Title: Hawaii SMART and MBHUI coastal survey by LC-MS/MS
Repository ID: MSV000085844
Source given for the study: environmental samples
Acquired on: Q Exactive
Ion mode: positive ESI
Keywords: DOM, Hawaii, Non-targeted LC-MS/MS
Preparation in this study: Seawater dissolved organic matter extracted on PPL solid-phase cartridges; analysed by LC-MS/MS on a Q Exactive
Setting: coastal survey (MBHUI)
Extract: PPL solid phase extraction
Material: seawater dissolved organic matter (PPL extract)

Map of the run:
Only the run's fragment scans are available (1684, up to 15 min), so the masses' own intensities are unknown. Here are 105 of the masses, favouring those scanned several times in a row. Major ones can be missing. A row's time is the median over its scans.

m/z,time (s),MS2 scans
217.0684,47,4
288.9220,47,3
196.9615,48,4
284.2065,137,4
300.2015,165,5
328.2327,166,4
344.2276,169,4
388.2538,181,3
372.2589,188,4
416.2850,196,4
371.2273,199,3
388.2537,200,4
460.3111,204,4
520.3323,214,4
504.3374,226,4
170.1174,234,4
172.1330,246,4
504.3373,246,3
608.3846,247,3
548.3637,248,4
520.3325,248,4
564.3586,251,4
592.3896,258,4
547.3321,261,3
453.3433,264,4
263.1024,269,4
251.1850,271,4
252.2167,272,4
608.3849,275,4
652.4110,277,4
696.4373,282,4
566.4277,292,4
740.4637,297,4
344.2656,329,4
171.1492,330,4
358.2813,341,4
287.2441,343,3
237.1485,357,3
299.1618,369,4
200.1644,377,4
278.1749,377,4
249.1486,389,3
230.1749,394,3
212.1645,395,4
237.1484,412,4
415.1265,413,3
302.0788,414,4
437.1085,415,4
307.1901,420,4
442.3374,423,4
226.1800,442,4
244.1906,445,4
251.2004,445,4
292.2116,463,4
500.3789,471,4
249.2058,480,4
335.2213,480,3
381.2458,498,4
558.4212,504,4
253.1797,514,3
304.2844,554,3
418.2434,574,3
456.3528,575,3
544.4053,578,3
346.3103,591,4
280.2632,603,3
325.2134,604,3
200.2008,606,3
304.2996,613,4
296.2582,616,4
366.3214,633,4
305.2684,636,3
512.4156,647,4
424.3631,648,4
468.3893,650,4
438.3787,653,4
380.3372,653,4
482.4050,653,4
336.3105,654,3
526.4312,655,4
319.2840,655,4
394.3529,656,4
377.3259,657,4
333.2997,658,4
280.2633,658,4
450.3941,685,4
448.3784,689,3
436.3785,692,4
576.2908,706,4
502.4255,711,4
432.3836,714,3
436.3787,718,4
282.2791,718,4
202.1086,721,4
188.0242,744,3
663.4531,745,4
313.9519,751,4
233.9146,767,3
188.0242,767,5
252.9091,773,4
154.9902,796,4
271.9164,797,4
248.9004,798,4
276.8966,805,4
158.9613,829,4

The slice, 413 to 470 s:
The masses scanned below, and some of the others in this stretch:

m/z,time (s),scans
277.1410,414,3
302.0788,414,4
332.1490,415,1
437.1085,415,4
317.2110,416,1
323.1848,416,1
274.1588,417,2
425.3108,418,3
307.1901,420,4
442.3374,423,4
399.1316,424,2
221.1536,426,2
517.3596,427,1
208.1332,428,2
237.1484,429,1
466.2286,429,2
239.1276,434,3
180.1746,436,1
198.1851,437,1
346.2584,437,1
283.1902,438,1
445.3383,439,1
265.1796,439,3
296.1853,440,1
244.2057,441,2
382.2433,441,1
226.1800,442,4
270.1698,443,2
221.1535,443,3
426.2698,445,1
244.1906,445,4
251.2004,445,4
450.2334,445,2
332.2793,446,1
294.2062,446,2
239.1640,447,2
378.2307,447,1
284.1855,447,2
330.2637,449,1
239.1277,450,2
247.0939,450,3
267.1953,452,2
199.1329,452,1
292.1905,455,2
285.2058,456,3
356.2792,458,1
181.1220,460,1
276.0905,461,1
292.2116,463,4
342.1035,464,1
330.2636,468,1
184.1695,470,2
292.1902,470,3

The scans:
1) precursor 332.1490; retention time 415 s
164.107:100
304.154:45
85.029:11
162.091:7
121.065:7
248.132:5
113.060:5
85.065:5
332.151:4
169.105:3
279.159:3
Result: Ion formula C18H22NO5+; adduct and structure open.
Fragment ions: 85.029: C4H5O2+; 85.065: C5H9O+; 113.060: C6H9O2+; 121.065: C8H9O+; 162.091: C10H12NO+; 164.107: C10H14NO+; 304.154: C17H22NO4+ (CO lost); 332.151: C18H22NO5+ (precursor)

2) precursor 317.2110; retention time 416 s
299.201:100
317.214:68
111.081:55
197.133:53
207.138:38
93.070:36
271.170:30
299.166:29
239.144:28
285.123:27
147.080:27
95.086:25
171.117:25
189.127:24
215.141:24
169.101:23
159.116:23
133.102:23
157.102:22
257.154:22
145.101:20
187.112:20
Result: Ion formula C20H29O3+; adduct and structure open.
Fragment ions: 93.070: C7H9+; 95.086: C7H11+; 111.081: C7H11O+; 133.102: C10H13+; 145.101: C11H13+; 147.080: C10H11O+; 157.102: C12H13+; 159.116: C12H15+; 169.101: C13H13+; 171.117: C13H15+; 187.112: C13H15O+; 189.127: C13H17O+; 197.133: C15H17+; 207.138: C13H19O2+; 239.144: C17H19O+; 257.154: C17H21O2+ (C3H8O lost); 271.170: C18H23O2+ (C2H6O lost); 299.201: C20H27O2+ (H2O lost); 317.214: C20H29O3+ (precursor)

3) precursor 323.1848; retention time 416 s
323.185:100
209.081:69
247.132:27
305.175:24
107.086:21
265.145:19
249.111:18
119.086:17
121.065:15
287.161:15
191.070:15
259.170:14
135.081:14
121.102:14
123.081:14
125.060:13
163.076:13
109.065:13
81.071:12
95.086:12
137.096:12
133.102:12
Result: Ion formula C18H27O5+; adduct and structure open.
Fragment ions: 81.071: C6H9+; 95.086: C7H11+; 107.086: C8H11+; 109.065: C7H9O+; 119.086: C9H11+; 121.065: C8H9O+; 121.102: C9H13+; 123.081: C8H11O+; 125.060: C7H9O2+; 133.102: C10H13+; 135.081: C9H11O+; 137.096: C9H13O+; 163.076: C10H11O2+; 191.070: C11H11O3+; 209.081: C11H13O4+; 259.170: C17H23O2+ (CH2O2 + H2O lost); 265.145: C15H21O4+ (C3H6O lost); 305.175: C18H25O4+ (H2O lost); 323.185: C18H27O5+ (precursor)

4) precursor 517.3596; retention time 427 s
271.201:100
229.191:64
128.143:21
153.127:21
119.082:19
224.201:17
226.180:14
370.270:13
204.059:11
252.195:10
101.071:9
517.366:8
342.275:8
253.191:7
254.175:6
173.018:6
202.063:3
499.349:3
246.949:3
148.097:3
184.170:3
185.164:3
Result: Small ions: 128.143 C8H18N+, 119.082 C4H11N2O2+, 101.071 C4H9N2O+. Formula: undetermined. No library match.

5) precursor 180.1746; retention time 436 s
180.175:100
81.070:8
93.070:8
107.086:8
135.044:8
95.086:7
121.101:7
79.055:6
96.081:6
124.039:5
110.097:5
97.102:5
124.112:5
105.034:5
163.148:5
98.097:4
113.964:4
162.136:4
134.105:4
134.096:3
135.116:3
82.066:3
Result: Ion formula C12H22N+; adduct and structure open.
Fragment ions: 79.055: C6H7+; 81.070: C6H9+ (C6H13N lost); 82.066: C5H8N+ (C7H14 lost); 93.070: C7H9+ (C5H13N lost); 95.086: C7H11+ (C5H11N lost); 96.081: C6H10N+ (C6H12 lost); 97.102: C7H13+ (C5H9N lost); 98.097: C6H12N+ (C6H10 lost); 107.086: C8H11+ (C4H11N lost); 110.097: C7H12N+ (C5H10 lost); 121.101: C9H13+ (C3H9N lost); 124.112: C8H14N+ (C4H8 lost); 135.116: C10H15+ (C2H7N lost); 163.148: C12H19+ (NH3 lost); 180.175: C12H22N+ (precursor)

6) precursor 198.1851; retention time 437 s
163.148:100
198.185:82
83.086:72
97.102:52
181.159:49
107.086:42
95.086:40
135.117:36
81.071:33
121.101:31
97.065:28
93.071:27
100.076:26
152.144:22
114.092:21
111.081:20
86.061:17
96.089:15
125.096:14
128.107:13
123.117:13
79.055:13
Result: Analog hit: 3-hydroxylauric acid | CCCCCCCCCC(O)CC(=O)O | [M+H-H2O]+ | delta -0.9840 | +HN -O. (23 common, 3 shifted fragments) That gives C12H24NO+. Most simply O replaced by NH (such as acid to amide), position undetermined. The link is tentative.
Fragment ions: 79.055: C6H7+; 81.071: C6H9+; 83.086: C6H11+; 86.061: C4H8NO+; 93.071: C7H9+; 95.086: C7H11+; 97.065: C6H9O+; 97.102: C7H13+; 100.076: C5H10NO+ (C7H14 lost); 107.086: C8H11+; 111.081: C7H11O+ (C5H13N lost); 114.092: C6H12NO+ (C6H12 lost); 121.101: C9H13+; 123.117: C9H15+ (C3H9NO lost); 125.096: C8H13O+ (C4H11N lost); 128.107: C7H14NO+ (C5H10 lost); 135.117: C10H15+; 163.148: C12H19+ (H2O + NH3 lost); 181.159: C12H21O+ (NH3 lost); 198.185: C12H24NO+ (precursor)

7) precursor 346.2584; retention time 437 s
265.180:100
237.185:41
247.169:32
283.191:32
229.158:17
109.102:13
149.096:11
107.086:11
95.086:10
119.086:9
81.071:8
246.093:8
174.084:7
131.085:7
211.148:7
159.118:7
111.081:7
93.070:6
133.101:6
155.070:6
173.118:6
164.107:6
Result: Best ion formula, uncertain: C18H36NO5+.
Fragment ions: 81.071: C6H9+; 93.070: C7H9+; 95.086: C7H11+; 107.086: C8H11+; 109.102: C8H13+; 111.081: C7H11O+; 119.086: C9H11+; 131.085: C10H11+; 133.101: C10H13+; 149.096: C10H13O+; 155.070: C8H11O3+; 159.118: C12H15+; 164.107: C10H14NO+; 173.118: C9H17O3+; 237.185: C15H25O2+; 247.169: C16H23O2+; 265.180: C16H25O3+; 283.191: C16H27O4+

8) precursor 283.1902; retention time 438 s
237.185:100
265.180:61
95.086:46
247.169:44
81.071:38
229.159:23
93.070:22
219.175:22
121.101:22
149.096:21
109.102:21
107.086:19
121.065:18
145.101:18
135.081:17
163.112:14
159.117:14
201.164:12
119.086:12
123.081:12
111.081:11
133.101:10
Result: Ion formula C16H27O4+; adduct and structure open.
Fragment ions: 81.071: C6H9+; 93.070: C7H9+; 95.086: C7H11+; 107.086: C8H11+; 109.102: C8H13+; 111.081: C7H11O+; 119.086: C9H11+; 121.065: C8H9O+; 121.101: C9H13+; 123.081: C8H11O+; 133.101: C10H13+; 135.081: C9H11O+; 145.101: C11H13+; 149.096: C10H13O+; 163.112: C11H15O+; 201.164: C15H21+; 219.175: C15H23O+ (CH2O2 + H2O lost); 229.159: C16H21O+ (3 H2O lost); 237.185: C15H25O2+ (CH2O2 lost); 247.169: C16H23O2+ (2 H2O lost); 265.180: C16H25O3+ (H2O lost)

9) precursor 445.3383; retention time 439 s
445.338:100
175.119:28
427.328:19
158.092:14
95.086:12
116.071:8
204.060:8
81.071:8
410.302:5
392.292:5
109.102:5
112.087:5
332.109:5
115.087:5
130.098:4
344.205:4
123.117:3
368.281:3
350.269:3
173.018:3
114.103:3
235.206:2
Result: C22H45N4O5+; most likely C22H44N4O5 as [M+H]+. No structure assigned. Class: Carboxylic acids and derivatives.
Fragment ions: 81.071: C6H9+; 95.086: C7H11+; 109.102: C8H13+; 112.087: C5H10N3+; 114.103: C5H12N3+; 115.087: C5H11N2O+; 116.071: C5H10NO2+; 123.117: C9H15+; 130.098: C5H12N3O+; 158.092: C6H12N3O2+; 175.119: C6H15N4O2+; 235.206: C16H27O+; 350.269: C21H36NO3+; 368.281: C21H38NO4+ (CH7N3O lost); 392.292: C22H38N3O3+ (2 H2O + NH3 lost); 410.302: C22H40N3O4+ (H2O + NH3 lost); 427.328: C22H43N4O4+ (H2O lost); 445.338: C22H45N4O5+ (precursor)

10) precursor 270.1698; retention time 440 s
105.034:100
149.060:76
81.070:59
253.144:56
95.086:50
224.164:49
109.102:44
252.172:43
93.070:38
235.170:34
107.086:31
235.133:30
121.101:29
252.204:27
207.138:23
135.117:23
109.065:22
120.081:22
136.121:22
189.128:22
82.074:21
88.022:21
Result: Ion formula C14H24NO4+; adduct and structure open.
Fragment ions: 81.070: C6H9+; 93.070: C7H9+; 95.086: C7H11+; 105.034: C7H5O+; 107.086: C8H11+; 109.065: C7H9O+; 109.102: C8H13+; 121.101: C9H13+; 135.117: C10H15+; 189.128: C13H17O+; 207.138: C13H19O2+ (CH5NO2 lost); 235.133: C14H19O3+ (H2O + NH3 lost); 253.144: C14H21O4+ (NH3 lost)

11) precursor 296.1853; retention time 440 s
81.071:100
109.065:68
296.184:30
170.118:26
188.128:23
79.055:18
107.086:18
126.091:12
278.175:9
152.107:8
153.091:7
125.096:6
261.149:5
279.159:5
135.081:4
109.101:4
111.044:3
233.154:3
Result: Ion formula C16H26NO4+; adduct and structure open.
Fragment ions: 79.055: C6H7+; 81.071: C6H9+; 107.086: C8H11+; 109.065: C7H9O+; 109.101: C8H13+; 125.096: C8H13O+; 126.091: C7H12NO+; 135.081: C9H11O+; 152.107: C9H14NO+; 153.091: C9H13O2+; 170.118: C9H16NO2+; 188.128: C9H18NO3+; 261.149: C16H21O3+ (H2O + NH3 lost); 296.184: C16H26NO4+ (precursor)

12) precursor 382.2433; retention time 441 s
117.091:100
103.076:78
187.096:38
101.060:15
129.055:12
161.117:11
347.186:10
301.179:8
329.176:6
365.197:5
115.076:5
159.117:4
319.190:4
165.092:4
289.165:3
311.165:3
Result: C17H36NO8+; most likely C17H32O8 as [M+NH4]+. No structure assigned.
Fragment ions: 101.060: C5H9O2+; 103.076: C5H11O2+; 115.076: C6H11O2+; 117.091: C6H13O2+; 129.055: C6H9O3+; 161.117: C8H17O3+; 187.096: C9H15O4+

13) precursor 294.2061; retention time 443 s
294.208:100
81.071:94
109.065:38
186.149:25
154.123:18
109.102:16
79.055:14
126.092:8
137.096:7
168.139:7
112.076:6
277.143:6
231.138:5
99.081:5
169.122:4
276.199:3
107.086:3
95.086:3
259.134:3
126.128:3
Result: Ion formula C17H28NO3+; adduct and structure open.
Fragment ions: 79.055: C6H7+; 81.071: C6H9+; 99.081: C6H11O+; 109.065: C7H9O+; 109.102: C8H13+; 112.076: C6H10NO+; 126.092: C7H12NO+; 137.096: C9H13O+; 154.123: C9H16NO+; 168.139: C10H18NO+; 186.149: C10H20NO2+; 231.138: C15H19O2+; 294.208: C17H28NO3+ (precursor)

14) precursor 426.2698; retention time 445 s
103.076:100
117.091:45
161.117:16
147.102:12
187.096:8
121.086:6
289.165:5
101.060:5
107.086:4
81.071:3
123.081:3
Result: C19H40NO9+; most likely C19H36O9 as [M+NH4]+. No structure assigned.
Fragment ions: 101.060: C5H9O2+; 103.076: C5H11O2+; 117.091: C6H13O2+; 121.086: C5H13O3+; 147.102: C7H15O3+; 161.117: C8H17O3+; 187.096: C9H15O4+

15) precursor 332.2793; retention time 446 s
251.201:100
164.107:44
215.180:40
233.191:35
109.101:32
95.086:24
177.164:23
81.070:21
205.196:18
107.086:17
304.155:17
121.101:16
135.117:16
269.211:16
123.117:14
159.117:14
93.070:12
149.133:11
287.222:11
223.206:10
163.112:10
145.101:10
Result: Ion formula C18H38NO4+; adduct and structure open.
Fragment ions: 81.070: C6H9+; 93.070: C7H9+; 95.086: C7H11+; 107.086: C8H11+; 109.101: C8H13+; 121.101: C9H13+; 123.117: C9H15+; 135.117: C10H15+; 145.101: C11H13+; 149.133: C11H17+; 159.117: C12H15+; 163.112: C11H15O+; 164.107: C10H14NO+; 177.164: C13H21+; 205.196: C15H25+; 215.180: C16H23+; 223.206: C15H27O+; 233.191: C16H25O+; 251.201: C16H27O2+; 269.211: C16H29O3+; 287.222: C16H31O4+ (C2H7N lost)

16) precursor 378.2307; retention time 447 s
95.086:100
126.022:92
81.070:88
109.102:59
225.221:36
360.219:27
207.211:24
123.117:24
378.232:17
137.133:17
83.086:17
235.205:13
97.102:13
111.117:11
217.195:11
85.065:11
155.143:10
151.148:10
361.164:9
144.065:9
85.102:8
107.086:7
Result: C18H36NO5S+; most likely C18H35NO5S as [M+H]+. No structure assigned. Class: Fatty Acyls.
Fragment ions: 81.070: C6H9+; 83.086: C6H11+; 85.065: C5H9O+; 85.102: C6H13+; 95.086: C7H11+; 97.102: C7H13+; 107.086: C8H11+; 109.102: C8H13+; 111.117: C8H15+; 123.117: C9H15+; 126.022: C2H8NO3S+; 137.133: C10H17+; 144.065: C6H10NO3+; 151.148: C11H19+; 155.143: C10H19O+; 207.211: C15H27+; 217.195: C16H25+; 225.221: C15H29O+; 378.232: C18H36NO5S+ (precursor)

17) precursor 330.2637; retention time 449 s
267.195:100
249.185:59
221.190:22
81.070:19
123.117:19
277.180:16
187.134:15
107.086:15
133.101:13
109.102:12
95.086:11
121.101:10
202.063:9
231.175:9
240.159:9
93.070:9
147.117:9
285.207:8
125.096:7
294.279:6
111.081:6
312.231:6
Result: C18H36NO4+; most likely C18H32O4 as [M+NH4]+. No structure assigned.
Fragment ions: 81.070: C6H9+; 93.070: C7H9+; 95.086: C7H11+; 107.086: C8H11+; 109.102: C8H13+; 111.081: C7H11O+; 121.101: C9H13+; 123.117: C9H15+; 125.096: C8H13O+; 133.101: C10H13+; 147.117: C11H15+; 187.134: C10H19O3+; 221.190: C15H25O+; 231.175: C16H23O+; 249.185: C16H25O2+; 267.195: C16H27O3+; 285.207: C16H29O4+ (C2H7N lost)

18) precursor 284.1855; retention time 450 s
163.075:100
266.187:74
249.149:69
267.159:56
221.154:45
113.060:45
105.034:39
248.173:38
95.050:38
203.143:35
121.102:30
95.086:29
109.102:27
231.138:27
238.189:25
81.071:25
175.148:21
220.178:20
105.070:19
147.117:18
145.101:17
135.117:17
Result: C15H26NO4+; most likely C15H22O4 as [M+NH4]+. No structure assigned.
Fragment ions: 81.071: C6H9+; 95.050: C6H7O+; 95.086: C7H11+; 105.034: C7H5O+; 105.070: C8H9+; 109.102: C8H13+; 113.060: C6H9O2+; 121.102: C9H13+; 135.117: C10H15+; 145.101: C11H13+; 147.117: C11H15+; 175.148: C13H19+; 203.143: C14H19O+; 221.154: C14H21O2+ (CH5NO2 lost); 231.138: C15H19O2+ (2 H2O + NH3 lost); 249.149: C15H21O3+ (H2O + NH3 lost)

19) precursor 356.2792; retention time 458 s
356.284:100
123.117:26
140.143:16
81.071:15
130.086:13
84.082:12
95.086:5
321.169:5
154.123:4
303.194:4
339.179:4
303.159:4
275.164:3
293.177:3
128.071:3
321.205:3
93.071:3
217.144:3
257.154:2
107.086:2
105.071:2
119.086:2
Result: Tentative formulas, best first: C20H38NO4+, score 0.90. Assuming C20H38NO4+: assigned product ions: 217.144 C11H21O4+, 154.123 C9H16NO+, 140.143 C9H18N+, 130.086 C6H12NO2+, 128.071 C6H10NO2+, 123.117 C9H15+, 119.086 C9H11+, 107.086 C8H11+, 105.071 C8H9+, 95.086 C7H11+, 93.071 C7H9+, 84.082 C5H10N+, 81.071 C6H9+. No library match.

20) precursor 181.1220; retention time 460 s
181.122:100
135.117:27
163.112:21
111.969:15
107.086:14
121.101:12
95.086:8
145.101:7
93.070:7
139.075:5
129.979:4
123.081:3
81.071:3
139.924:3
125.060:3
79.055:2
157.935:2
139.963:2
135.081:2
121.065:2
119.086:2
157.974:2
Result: Ion formula C11H17O2+; adduct and structure open.
Fragment ions: 79.055: C6H7+; 81.071: C6H9+; 93.070: C7H9+ (C4H8O2 lost); 95.086: C7H11+ (C4H6O2 lost); 107.086: C8H11+ (C3H6O2 lost); 119.086: C9H11+ (C2H6O2 lost); 121.065: C8H9O+ (C3H8O lost); 121.101: C9H13+ (C2H4O2 lost); 123.081: C8H11O+ (C3H6O lost); 125.060: C7H9O2+ (C4H8 lost); 135.081: C9H11O+ (C2H6O lost); 135.117: C10H15+ (CH2O2 lost); 139.075: C8H11O2+ (C3H6 lost); 145.101: C11H13+ (2 H2O lost); 163.112: C11H15O+ (H2O lost); 181.122: C11H17O2+ (precursor)
Ranked candidates for C11H16O2 [M+H]+: Dihydroactinidiolide, CC1(C)CCCC2(C)OC(=O)C=C12 (0.34); something else (0.66)

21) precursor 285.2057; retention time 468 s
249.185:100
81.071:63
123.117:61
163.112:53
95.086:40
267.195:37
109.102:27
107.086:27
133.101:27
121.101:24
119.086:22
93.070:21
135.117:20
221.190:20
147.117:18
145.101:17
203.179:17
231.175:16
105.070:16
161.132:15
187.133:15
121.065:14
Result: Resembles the [M+H-H2O]+ spectrum of FA 18:2;O3 (m/z 311.2217); the precursor differs by -C2H2. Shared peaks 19, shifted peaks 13. Ion formula C16H29O4+. The formula is firmer than the structure.
Fragment ions: 81.071: C6H9+; 93.070: C7H9+; 95.086: C7H11+; 105.070: C8H9+; 107.086: C8H11+; 109.102: C8H13+; 119.086: C9H11+; 121.101: C9H13+; 123.117: C9H15+; 133.101: C10H13+; 135.117: C10H15+; 145.101: C11H13+; 147.117: C11H15+; 203.179: C15H23+; 231.175: C16H23O+ (3 H2O lost); 249.185: C16H25O2+ (2 H2O lost)

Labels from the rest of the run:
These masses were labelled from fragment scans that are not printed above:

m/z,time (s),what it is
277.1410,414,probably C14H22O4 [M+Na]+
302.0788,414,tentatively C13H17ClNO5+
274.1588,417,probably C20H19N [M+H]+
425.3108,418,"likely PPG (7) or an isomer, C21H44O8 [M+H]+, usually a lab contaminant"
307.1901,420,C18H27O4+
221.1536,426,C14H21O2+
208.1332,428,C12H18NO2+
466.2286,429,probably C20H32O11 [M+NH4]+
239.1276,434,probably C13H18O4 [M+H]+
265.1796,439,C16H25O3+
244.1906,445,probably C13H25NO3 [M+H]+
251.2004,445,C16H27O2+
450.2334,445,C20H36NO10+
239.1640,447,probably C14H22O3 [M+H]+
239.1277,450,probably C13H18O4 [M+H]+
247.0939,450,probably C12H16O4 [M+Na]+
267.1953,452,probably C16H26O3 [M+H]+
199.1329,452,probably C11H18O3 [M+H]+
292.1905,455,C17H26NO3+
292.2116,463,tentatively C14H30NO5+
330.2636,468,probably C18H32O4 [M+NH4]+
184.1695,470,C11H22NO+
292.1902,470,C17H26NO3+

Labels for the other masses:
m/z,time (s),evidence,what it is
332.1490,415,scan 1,C18H22NO5+
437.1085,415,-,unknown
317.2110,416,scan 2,C20H29O3+
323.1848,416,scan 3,C18H27O5+
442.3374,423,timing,"probably [M+NH4]+ of the molecule that gives 425.3108 (likely PPG (7) or an isomer), usually a lab contaminant"
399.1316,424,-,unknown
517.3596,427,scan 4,unknown
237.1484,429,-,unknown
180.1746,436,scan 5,C12H22N+
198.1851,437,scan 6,C12H24NO+
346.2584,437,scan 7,tentatively C18H36NO5+
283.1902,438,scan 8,C16H27O4+
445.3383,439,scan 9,probably C22H44N4O5 [M+H]+
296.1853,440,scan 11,C16H26NO4+
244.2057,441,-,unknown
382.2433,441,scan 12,probably C17H32O8 [M+NH4]+
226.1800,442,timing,probably [M+H-H2O]+ of the molecule that gives 244.1906 (C13H25NO3)
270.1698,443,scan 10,C14H24NO4+
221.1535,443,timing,probably [M+H-H2O]+ of the molecule that gives 239.1640 (C14H22O3)
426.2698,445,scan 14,probably C19H36O9 [M+NH4]+
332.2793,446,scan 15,C18H38NO4+
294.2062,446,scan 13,C17H28NO3+
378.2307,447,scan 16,probably C18H35NO5S [M+H]+
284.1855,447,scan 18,probably C15H22O4 [M+NH4]+
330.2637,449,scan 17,probably C18H32O4 [M+NH4]+
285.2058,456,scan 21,C16H29O4+
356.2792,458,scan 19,unknown
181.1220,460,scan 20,C11H17O2+
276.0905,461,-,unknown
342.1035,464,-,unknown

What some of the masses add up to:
- At 418 s, 2 masses probably come from one molecule, likely PPG (7) or an isomer (C21H44O8), usually a lab contaminant: 425.3108 [M+H]+ and 442.3374 [M+NH4]+.
- At 445 s, 2 masses probably come from one molecule, C13H25NO3: 244.1906 [M+H]+ and 226.1800 [M+H-H2O]+.
- At 447 s, 2 masses probably come from one molecule, C14H22O3: 239.1640 [M+H]+ and 221.1535 [M+H-H2O]+.